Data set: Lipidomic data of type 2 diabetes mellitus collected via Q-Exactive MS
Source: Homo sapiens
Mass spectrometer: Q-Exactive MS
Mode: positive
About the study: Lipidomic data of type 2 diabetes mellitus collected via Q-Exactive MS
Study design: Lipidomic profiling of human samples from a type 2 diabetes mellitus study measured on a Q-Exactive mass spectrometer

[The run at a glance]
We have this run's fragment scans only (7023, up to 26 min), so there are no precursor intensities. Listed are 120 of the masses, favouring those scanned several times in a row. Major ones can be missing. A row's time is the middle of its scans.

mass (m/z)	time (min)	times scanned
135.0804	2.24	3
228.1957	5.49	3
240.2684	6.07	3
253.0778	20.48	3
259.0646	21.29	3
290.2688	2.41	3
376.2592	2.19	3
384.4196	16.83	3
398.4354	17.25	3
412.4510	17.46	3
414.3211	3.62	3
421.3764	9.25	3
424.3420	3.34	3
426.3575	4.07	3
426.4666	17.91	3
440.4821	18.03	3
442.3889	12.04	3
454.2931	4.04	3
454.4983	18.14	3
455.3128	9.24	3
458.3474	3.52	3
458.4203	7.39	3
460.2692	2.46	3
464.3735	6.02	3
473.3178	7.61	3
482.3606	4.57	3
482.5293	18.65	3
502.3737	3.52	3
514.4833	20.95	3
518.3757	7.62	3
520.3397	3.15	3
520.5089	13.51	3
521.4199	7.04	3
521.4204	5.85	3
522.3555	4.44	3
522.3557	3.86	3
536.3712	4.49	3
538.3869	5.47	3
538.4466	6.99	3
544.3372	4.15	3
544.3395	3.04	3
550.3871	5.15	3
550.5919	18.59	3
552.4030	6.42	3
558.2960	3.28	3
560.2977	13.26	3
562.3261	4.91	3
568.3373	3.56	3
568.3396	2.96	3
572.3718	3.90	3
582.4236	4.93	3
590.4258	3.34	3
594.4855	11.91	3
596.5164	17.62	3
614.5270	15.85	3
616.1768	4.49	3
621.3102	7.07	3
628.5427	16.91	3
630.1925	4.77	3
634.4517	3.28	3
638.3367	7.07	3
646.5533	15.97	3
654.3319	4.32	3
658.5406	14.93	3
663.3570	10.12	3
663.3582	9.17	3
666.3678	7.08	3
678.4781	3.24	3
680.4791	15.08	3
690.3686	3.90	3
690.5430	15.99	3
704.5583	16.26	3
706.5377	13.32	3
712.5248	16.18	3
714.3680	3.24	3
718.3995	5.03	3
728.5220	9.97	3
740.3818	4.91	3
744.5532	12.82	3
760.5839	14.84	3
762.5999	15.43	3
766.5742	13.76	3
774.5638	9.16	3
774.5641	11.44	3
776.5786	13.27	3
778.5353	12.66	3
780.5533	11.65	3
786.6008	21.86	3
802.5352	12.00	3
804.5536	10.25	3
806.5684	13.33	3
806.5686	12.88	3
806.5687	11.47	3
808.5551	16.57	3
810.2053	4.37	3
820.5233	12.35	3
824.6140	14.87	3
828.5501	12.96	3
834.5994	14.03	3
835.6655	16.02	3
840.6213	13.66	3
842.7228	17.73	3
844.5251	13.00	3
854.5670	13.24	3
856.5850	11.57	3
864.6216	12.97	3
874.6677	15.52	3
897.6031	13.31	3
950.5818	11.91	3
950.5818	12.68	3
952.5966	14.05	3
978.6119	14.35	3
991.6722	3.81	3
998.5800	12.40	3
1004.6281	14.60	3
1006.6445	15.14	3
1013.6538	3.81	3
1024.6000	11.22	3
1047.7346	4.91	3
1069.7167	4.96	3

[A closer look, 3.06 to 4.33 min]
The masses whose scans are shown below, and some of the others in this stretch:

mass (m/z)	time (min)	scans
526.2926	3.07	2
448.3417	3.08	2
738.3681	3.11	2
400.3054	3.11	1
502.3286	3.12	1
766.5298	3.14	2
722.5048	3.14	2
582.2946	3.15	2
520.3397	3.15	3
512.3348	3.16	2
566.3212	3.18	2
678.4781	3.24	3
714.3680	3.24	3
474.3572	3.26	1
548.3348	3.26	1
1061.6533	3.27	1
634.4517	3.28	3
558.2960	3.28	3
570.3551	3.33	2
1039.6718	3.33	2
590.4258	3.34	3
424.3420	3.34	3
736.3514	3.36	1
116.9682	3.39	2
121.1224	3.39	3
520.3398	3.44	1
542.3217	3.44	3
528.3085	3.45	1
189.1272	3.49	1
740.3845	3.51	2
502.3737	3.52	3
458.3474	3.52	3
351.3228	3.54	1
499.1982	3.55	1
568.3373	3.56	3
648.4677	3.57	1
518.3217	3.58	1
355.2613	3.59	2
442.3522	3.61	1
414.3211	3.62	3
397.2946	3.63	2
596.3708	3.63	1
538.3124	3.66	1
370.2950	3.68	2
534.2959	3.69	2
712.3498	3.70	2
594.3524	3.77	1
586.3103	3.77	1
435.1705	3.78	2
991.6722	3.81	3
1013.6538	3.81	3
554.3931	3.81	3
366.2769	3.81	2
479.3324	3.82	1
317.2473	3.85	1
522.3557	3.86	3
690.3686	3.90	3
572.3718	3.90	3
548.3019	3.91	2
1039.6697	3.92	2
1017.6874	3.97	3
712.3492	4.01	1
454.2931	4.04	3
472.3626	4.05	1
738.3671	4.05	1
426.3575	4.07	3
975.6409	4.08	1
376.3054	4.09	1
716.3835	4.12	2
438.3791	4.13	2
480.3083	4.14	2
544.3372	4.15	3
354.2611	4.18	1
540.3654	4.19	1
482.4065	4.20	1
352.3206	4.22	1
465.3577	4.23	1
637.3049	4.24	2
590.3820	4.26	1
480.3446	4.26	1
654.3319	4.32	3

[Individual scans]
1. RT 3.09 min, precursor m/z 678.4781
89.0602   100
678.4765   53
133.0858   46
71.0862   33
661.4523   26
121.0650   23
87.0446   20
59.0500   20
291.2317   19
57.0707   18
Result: Neutral losses: NH3 to 661.4523. Fragments with one fitting formula: 121.0650 C8H9O+, 89.0602 C4H9O2+, 87.0446 C4H7O2+, 71.0862 C5H11+. Commonly read as 89.0602 (polyethylene glycol unit), though other structures fit. No formula scored well. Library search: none.

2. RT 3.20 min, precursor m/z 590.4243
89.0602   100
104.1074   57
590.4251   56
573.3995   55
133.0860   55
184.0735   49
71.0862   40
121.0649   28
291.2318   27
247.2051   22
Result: Neutral losses: NH3 to 573.3995. Fragments with one fitting formula: 133.0860 C6H13O3+, 121.0649 C8H9O+, 104.1074 C5H14NO+, 89.0602 C4H9O2+, 71.0862 C5H11+. Commonly read as 133.0860 (polyethylene glycol unit), 104.1074 (choline), 89.0602 (polyethylene glycol unit), though other structures fit. Formula candidates: C31H60NO9+, score 0.23. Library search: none.

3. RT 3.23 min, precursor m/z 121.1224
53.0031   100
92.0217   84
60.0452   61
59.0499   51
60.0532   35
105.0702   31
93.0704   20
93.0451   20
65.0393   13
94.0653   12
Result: No formula scored well. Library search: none.

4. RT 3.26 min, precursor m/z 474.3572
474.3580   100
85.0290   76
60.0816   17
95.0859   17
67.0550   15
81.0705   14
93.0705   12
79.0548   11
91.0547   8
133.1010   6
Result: Fragments: 85.0290 C4H5O2+, 60.0816 C3H10N+. The ion is C29H48NO4+. Confidence 1.00.

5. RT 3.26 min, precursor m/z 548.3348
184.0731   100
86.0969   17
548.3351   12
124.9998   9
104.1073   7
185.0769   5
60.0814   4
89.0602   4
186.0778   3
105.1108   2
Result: Fragment formulas: 184.0731 C5H15NO4P+, 86.0969 C5H12N+. The ion is C27H51NO8P+. Confidence 0.94.

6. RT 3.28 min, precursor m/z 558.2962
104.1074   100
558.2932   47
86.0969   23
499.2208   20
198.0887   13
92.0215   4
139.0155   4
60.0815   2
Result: A weak lead: LPC 18:2, C26H50NO7P, [M+K]+. Confidence 0.58.

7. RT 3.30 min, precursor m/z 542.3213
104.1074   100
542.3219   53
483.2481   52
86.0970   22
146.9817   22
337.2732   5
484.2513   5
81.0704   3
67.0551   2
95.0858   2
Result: Fragments: 483.2481 C23H41NaO7P+, 337.2732 C19H38NaO3+, 146.9817 C2H5NaO4P+, 104.1074 C5H14NO+, 86.0970 C5H12N+. The ion is C26H50NNaO7P+. Confidence 0.97.

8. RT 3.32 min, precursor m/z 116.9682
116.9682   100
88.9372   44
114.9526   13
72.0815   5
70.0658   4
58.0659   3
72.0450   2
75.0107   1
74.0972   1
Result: Reads as inorganic or metal-containing ion. Confidence 0.80.

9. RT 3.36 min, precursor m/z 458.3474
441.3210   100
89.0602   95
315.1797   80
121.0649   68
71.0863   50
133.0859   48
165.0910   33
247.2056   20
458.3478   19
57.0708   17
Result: Peaks explained: 441.3210 C25H45O6+, 165.0910 C10H13O2+, 121.0649 C8H9O+, 71.0863 C5H11+. [M+NH4]+ of C25H44O6; a weak lead is CCCCCCC(C)(C)c1ccc(OCCOCCOCCOCCOCCO)cc1 or something close to it. Confidence 0.52.
Chance of each structure for C25H44O6 [M+NH4]+:
0.40 CCCCCCC(C)(C)c1ccc(OCCOCCOCCOCCOCCO)cc1
0.12 CCCCCCCCCc1ccc(OCCOCCOCCOCCOCCO)cc1
0.03 CCC(C)CCC(CC)c1ccc(OCCOCCOCCOCCOCCO)cc1
0.45 something else

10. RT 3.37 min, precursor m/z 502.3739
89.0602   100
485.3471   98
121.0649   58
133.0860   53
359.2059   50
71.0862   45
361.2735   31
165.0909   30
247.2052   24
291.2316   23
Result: Fragments: 485.3471 C27H49O7+, 121.0649 C8H9O+, 71.0862 C5H11+. Likely formula C27H48O7 ([M+NH4]+, ion C27H52NO7+). Confidence 0.95. Likely class: Benzene and substituted derivatives.
Chance of each structure for C27H48O7 [M+NH4]+:
0.21 CCCCCCC(C)(C)c1ccc(OCCOCCOCCOCCOCCOCCO)cc1
0.14 CCCCCCCCCc1ccc(OCCOCCOCCOCCOCCOCCO)cc1
0.65 something else

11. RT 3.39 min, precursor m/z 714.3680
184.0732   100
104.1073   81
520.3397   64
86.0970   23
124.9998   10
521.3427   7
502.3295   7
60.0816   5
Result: Fragments with one fitting formula: 104.1073 C5H14NO+, 86.0970 C5H12N+. Commonly read as 104.1073 (choline), though other structures fit. No formula scored well. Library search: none.

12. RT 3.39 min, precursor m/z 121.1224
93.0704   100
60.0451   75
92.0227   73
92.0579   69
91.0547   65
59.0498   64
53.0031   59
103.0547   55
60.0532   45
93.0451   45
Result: No formula scored well. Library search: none.

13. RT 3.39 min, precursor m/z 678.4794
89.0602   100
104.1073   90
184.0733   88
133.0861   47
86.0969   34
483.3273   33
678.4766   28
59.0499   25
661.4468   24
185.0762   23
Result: Fragments with one fitting formula: 133.0861 C6H13O3+, 104.1073 C5H14NO+, 89.0602 C4H9O2+, 86.0969 C5H12N+, 59.0499 C3H7O+. Commonly read as 133.0861 (polyethylene glycol unit), 104.1073 (choline), 89.0602 (polyethylene glycol unit), though other structures fit. No formula scored well. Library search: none.

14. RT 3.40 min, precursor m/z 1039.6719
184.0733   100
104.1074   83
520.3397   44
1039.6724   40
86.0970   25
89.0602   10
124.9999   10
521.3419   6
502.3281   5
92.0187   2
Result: Elutes with scan 6, and the two masses fit one molecule, C26H50NO7P, as [M+K]+ there and [2M+H]+ here. Likely the lipid LPC 18:2 (C26H50NO7P, [2M+H]+). Another ion of the same compound would help confirm this. Confidence 0.76.

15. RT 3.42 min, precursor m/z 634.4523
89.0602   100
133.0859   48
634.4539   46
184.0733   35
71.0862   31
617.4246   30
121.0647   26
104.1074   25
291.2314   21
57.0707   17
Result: Fragments with one fitting formula: 133.0859 C6H13O3+, 121.0647 C8H9O+, 104.1074 C5H14NO+, 89.0602 C4H9O2+, 71.0862 C5H11+. Commonly read as 133.0859 (polyethylene glycol unit), 104.1074 (choline), 89.0602 (polyethylene glycol unit), though other structures fit. No formula scored well. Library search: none.

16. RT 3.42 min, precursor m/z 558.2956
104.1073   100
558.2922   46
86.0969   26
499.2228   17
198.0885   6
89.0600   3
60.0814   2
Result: Elutes with scan 14, and the two masses fit one molecule, C26H50NO7P, as [2M+H]+ there and [M+K]+ here. Neutral losses: C3H9N to 499.2228. Assigned product ions: 104.1073 C5H14NO+, 86.0969 C5H12N+. A weak lead: LPC 18:2, C26H50NO7P, [M+K]+. Confidence 0.58.

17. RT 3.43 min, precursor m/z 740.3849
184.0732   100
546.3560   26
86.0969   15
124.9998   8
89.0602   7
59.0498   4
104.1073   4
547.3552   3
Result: Fragments with one fitting formula: 89.0602 C4H9O2+, 86.0969 C5H12N+. No formula scored well. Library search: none.

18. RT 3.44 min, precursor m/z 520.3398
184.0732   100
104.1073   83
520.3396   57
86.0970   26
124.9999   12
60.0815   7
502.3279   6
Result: Fragment formulas: 184.0732 C5H15NO4P+, 104.1073 C5H14NO+, 86.0970 C5H12N+. [M+H]+ of LPC 18:2, C26H50NO7P (rule-based lipid annotation). The chain is known only by its carbons and double bonds.

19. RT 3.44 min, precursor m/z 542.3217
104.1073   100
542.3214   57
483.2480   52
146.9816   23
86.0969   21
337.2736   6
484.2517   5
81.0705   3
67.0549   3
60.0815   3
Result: Elutes with scan 18, and together they fit one molecule, C26H50NO7P, as [M+H]+ there and [M+Na]+ here. So this ion is probably C26H50NNaO7P+.

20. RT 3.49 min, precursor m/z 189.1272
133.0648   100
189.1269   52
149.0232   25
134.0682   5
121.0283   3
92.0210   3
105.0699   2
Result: The ion is C13H17O+. Confidence 0.98.

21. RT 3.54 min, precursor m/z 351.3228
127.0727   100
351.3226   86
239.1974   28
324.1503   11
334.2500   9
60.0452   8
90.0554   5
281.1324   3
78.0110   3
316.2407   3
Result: Likely formula C19H38N6 ([M+H]+, ion C19H39N6+). Confidence 0.91.
Chance of each structure for C19H38N6 [M+H]+:
0.18 CC(C)(C)CC(C)(C)Nc1nc(N)nc(NC(C)(C)CC(C)(C)C)n1 (in silico)
0.03 CCC(C)(C)C(C)(C)N(c1nc(N)nc(N)n1)C(C)(C)C(C)(C)CC
0.79 something else

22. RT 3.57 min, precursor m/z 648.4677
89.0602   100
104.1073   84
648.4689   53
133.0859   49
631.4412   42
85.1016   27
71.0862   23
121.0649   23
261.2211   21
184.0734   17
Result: Fragments: 631.4412 C34H63O10+, 121.0649 C8H9O+, 85.1016 C6H13+, 71.0862 C5H11+. The ion is C34H66NO10+. Confidence 0.97.

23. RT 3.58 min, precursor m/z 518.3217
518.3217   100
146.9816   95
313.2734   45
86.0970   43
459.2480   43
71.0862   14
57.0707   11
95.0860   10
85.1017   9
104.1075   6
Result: Assigned ions: 459.2480 C21H41NaO7P+, 146.9816 C2H5NaO4P+, 95.0860 C7H11+, 86.0970 C5H12N+, 71.0862 C5H11+, 57.0707 C4H9+. The ion is C24H50NNaO7P+. Confidence 1.00.

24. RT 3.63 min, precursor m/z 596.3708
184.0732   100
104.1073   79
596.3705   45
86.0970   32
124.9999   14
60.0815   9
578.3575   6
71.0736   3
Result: Assigned ions: 184.0732 C5H15NO4P+, 124.9999 C2H6O4P+, 104.1073 C5H14NO+, 86.0970 C5H12N+, 60.0815 C3H10N+. Level 3: LPC 24:6 | C32H54NO7P | [M+H]+.

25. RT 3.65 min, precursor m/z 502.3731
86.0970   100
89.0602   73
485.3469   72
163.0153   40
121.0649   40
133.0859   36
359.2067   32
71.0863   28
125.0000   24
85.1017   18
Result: Assigned product ions: 359.2067 C18H31O7+, 121.0649 C8H9O+, 85.1017 C6H13+, 71.0863 C5H11+. The ion is C27H52NO7+. Confidence 0.92.

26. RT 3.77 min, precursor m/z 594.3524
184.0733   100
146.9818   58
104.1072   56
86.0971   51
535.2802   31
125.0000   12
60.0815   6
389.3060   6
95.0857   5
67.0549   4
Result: The ion is C30H54NNaO7P+. Confidence 0.99.

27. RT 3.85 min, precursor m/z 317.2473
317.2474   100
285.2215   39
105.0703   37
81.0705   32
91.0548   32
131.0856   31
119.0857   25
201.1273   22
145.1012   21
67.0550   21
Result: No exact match. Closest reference: FA 20:4;O ([M+H-H2O]+ 303.2319), shifted by +14.0157 (+CH2). Ion formula C21H33O2+. Likely change: one more CH2 (methylated form or homolog). Treat the relationship as a lead only.

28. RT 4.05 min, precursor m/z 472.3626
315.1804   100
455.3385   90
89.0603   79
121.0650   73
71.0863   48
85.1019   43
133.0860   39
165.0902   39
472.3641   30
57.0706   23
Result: Likely formula C26H46O6 ([M+NH4]+, ion C26H50NO6+). Confidence 0.97.
Chance of each structure for C26H46O6 [M+NH4]+:
0.07 CCCCCCCC(C)(C)c1ccc(OCCOCCOCCOCCOCCO)cc1 (in silico)
0.06 CCCCCCCCCCc1ccc(OCCOCCOCCOCCOCCO)cc1 (in silico)
0.87 something else

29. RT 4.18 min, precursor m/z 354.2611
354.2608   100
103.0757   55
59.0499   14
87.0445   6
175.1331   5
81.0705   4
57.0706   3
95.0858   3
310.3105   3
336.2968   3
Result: Likely formula C18H37NO4 ([M+Na]+, ion C18H37NNaO4+). Another ion of the same compound would help confirm this. Confidence 0.85.

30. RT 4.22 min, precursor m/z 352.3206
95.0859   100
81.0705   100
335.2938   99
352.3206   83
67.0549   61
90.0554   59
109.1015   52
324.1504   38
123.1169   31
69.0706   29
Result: Peaks explained: 95.0859 C7H11+, 81.0705 C6H9+, 67.0549 C5H7+. The ion is C22H42NO2+. Confidence 1.00.

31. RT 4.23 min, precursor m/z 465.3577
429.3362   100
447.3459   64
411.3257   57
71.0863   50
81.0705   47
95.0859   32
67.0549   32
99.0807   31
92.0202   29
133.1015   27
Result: Fragments: 429.3362 C28H45O3+, 411.3257 C28H43O2+, 95.0859 C7H11+, 81.0705 C6H9+, 71.0863 C5H11+, 67.0549 C5H7+. The ion is C28H49O5+. Confidence 0.92.

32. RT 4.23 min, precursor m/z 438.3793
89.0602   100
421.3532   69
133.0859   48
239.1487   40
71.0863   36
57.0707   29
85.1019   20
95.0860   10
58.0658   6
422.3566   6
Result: Fragments: 421.3532 C23H49O6+, 239.1487 C10H23O6+, 71.0863 C5H11+, 57.0707 C4H9+. Likely formula C23H48O6 ([M+NH4]+, ion C23H52NO6+). Confidence 0.97.

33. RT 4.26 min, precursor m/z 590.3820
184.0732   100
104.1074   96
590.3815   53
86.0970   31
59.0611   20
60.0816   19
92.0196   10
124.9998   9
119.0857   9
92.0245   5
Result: Peaks explained: 184.0732 C5H15NO4P+, 104.1074 C5H14NO+. Likely formula C30H56NO8P ([M+H]+, ion C30H57NO8P+). Confidence 0.95.
Chance of each structure for C30H56NO8P [M+H]+:
0.14 CCCCCc1oc(CCCCCCCCCCC(=O)OCC(O)COP(=O)([O-])OCC[N+](C)(C)C)c(C)c1C (in silico)
0.06 CCCCCc1oc(CCCCCCCCCCC(=O)OC(CO)COP(=O)([O-])OCC[N+](C)(C)C)c(C)c1C (in silico)
0.80 something else

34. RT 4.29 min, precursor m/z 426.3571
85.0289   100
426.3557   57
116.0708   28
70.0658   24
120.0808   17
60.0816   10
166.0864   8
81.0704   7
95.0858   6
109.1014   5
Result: Formula candidates: C25H48NO4+, score 0.89. If right, neutral C25H47NO4, [M+H]+. Under C25H48NO4+: fragments: 120.0808 C8H10N+, 116.0708 C5H10NO2+, 85.0289 C4H5O2+, 70.0658 C4H8N+. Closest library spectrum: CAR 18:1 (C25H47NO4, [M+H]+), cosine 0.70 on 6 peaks; too weak to name it. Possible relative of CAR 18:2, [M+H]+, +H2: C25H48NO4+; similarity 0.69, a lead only.

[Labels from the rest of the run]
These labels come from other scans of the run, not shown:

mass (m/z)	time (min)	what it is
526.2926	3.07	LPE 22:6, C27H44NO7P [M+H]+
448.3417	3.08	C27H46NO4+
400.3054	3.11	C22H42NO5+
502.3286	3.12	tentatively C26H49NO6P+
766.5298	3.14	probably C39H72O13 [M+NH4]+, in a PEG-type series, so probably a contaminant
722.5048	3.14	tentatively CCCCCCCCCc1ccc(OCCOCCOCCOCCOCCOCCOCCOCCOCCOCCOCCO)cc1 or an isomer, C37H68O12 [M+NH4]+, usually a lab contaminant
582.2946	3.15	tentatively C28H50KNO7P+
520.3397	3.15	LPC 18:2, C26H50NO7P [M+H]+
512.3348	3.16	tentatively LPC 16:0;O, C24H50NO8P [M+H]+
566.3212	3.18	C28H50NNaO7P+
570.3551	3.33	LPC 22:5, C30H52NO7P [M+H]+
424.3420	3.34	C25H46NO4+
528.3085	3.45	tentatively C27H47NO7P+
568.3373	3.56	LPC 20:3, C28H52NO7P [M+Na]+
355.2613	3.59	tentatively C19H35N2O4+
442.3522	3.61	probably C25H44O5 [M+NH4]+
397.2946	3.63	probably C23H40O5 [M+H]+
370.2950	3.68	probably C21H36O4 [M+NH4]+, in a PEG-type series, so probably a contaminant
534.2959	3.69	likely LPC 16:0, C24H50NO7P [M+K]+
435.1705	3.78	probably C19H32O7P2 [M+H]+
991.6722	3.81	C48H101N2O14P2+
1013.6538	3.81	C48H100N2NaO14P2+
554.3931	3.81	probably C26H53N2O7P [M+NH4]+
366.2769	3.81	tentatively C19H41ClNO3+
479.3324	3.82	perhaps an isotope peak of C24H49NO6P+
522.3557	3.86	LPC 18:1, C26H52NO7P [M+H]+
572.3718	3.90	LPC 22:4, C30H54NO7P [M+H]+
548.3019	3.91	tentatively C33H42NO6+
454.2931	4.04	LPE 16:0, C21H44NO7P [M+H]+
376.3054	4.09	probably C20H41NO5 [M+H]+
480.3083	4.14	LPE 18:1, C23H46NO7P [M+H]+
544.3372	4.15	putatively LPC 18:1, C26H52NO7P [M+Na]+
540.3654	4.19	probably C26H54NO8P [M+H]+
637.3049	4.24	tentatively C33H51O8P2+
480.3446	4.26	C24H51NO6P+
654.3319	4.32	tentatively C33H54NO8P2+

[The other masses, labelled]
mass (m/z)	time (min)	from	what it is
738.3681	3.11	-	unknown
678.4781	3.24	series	likely a PEG-type polymer or detergent, in a series with steps of C2H4O
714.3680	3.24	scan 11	unknown
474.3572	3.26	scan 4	C29H48NO4+
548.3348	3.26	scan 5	C27H51NO8P+
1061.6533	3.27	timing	probably [2M+Na]+ of the molecule that gives 1039.6718 (likely LPC 18:2)
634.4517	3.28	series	likely a PEG-type polymer or detergent, in a series with steps of C2H4O
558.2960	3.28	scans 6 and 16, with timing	probably [M+K]+ of the molecule that gives 1039.6718 (likely LPC 18:2)
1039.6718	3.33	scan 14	likely LPC 18:2, C26H50NO7P [2M+H]+
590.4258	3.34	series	likely a PEG-type polymer or detergent, in a series with steps of C2H4O
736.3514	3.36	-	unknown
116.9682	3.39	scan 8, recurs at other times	probably an inorganic or metal-containing ion (perhaps background, or a peak's tail)
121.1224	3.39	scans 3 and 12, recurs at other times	unknown (perhaps background, or a peak's tail)
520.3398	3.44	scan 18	LPC 18:2, C26H50NO7P [M+H]+
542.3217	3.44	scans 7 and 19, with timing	probably [M+Na]+ of the molecule that gives 520.3398 (LPC 18:2)
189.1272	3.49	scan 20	C13H17O+
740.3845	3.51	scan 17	unknown
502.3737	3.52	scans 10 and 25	probably C27H48O7 [M+NH4]+, in a PEG-type series, so probably a contaminant
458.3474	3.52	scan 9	tentatively CCCCCCC(C)(C)c1ccc(OCCOCCOCCOCCOCCO)cc1 or an isomer, C25H44O6 [M+NH4]+, usually a lab contaminant
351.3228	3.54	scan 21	probably C19H38N6 [M+H]+
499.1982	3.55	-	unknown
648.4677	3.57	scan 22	C34H66NO10+
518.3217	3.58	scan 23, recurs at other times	C24H50NNaO7P+ (perhaps background, or a peak's tail)
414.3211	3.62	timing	probably [M+NH4]+ of the molecule that gives 397.2946 (C23H40O5)
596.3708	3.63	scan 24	LPC 24:6, C32H54NO7P [M+H]+
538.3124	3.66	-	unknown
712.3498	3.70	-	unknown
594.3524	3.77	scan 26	C30H54NNaO7P+
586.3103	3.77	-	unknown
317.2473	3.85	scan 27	C21H33O2+
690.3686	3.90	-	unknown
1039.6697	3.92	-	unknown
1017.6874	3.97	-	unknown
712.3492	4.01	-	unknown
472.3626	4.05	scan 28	probably C26H46O6 [M+NH4]+
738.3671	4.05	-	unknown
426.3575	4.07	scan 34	unknown
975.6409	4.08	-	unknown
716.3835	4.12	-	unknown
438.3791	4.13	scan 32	probably C23H48O6 [M+NH4]+
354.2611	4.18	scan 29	probably C18H37NO4 [M+Na]+
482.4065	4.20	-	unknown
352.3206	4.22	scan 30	C22H42NO2+
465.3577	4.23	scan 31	C28H49O5+
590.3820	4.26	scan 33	probably C30H56NO8P [M+H]+

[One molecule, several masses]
- At 3.33 min, 3 masses probably come from one molecule, likely LPC 18:2 (C26H50NO7P): 1039.6718 [2M+H]+, 558.2960 [M+K]+ and 1061.6533 [2M+Na]+.
- At 3.44 min, 2 masses probably come from one molecule, LPC 18:2 (C26H50NO7P): 520.3398 [M+H]+ and 542.3217 [M+Na]+.
- At 3.63 min, 2 masses probably come from one molecule, C23H40O5: 397.2946 [M+H]+ and 414.3211 [M+NH4]+.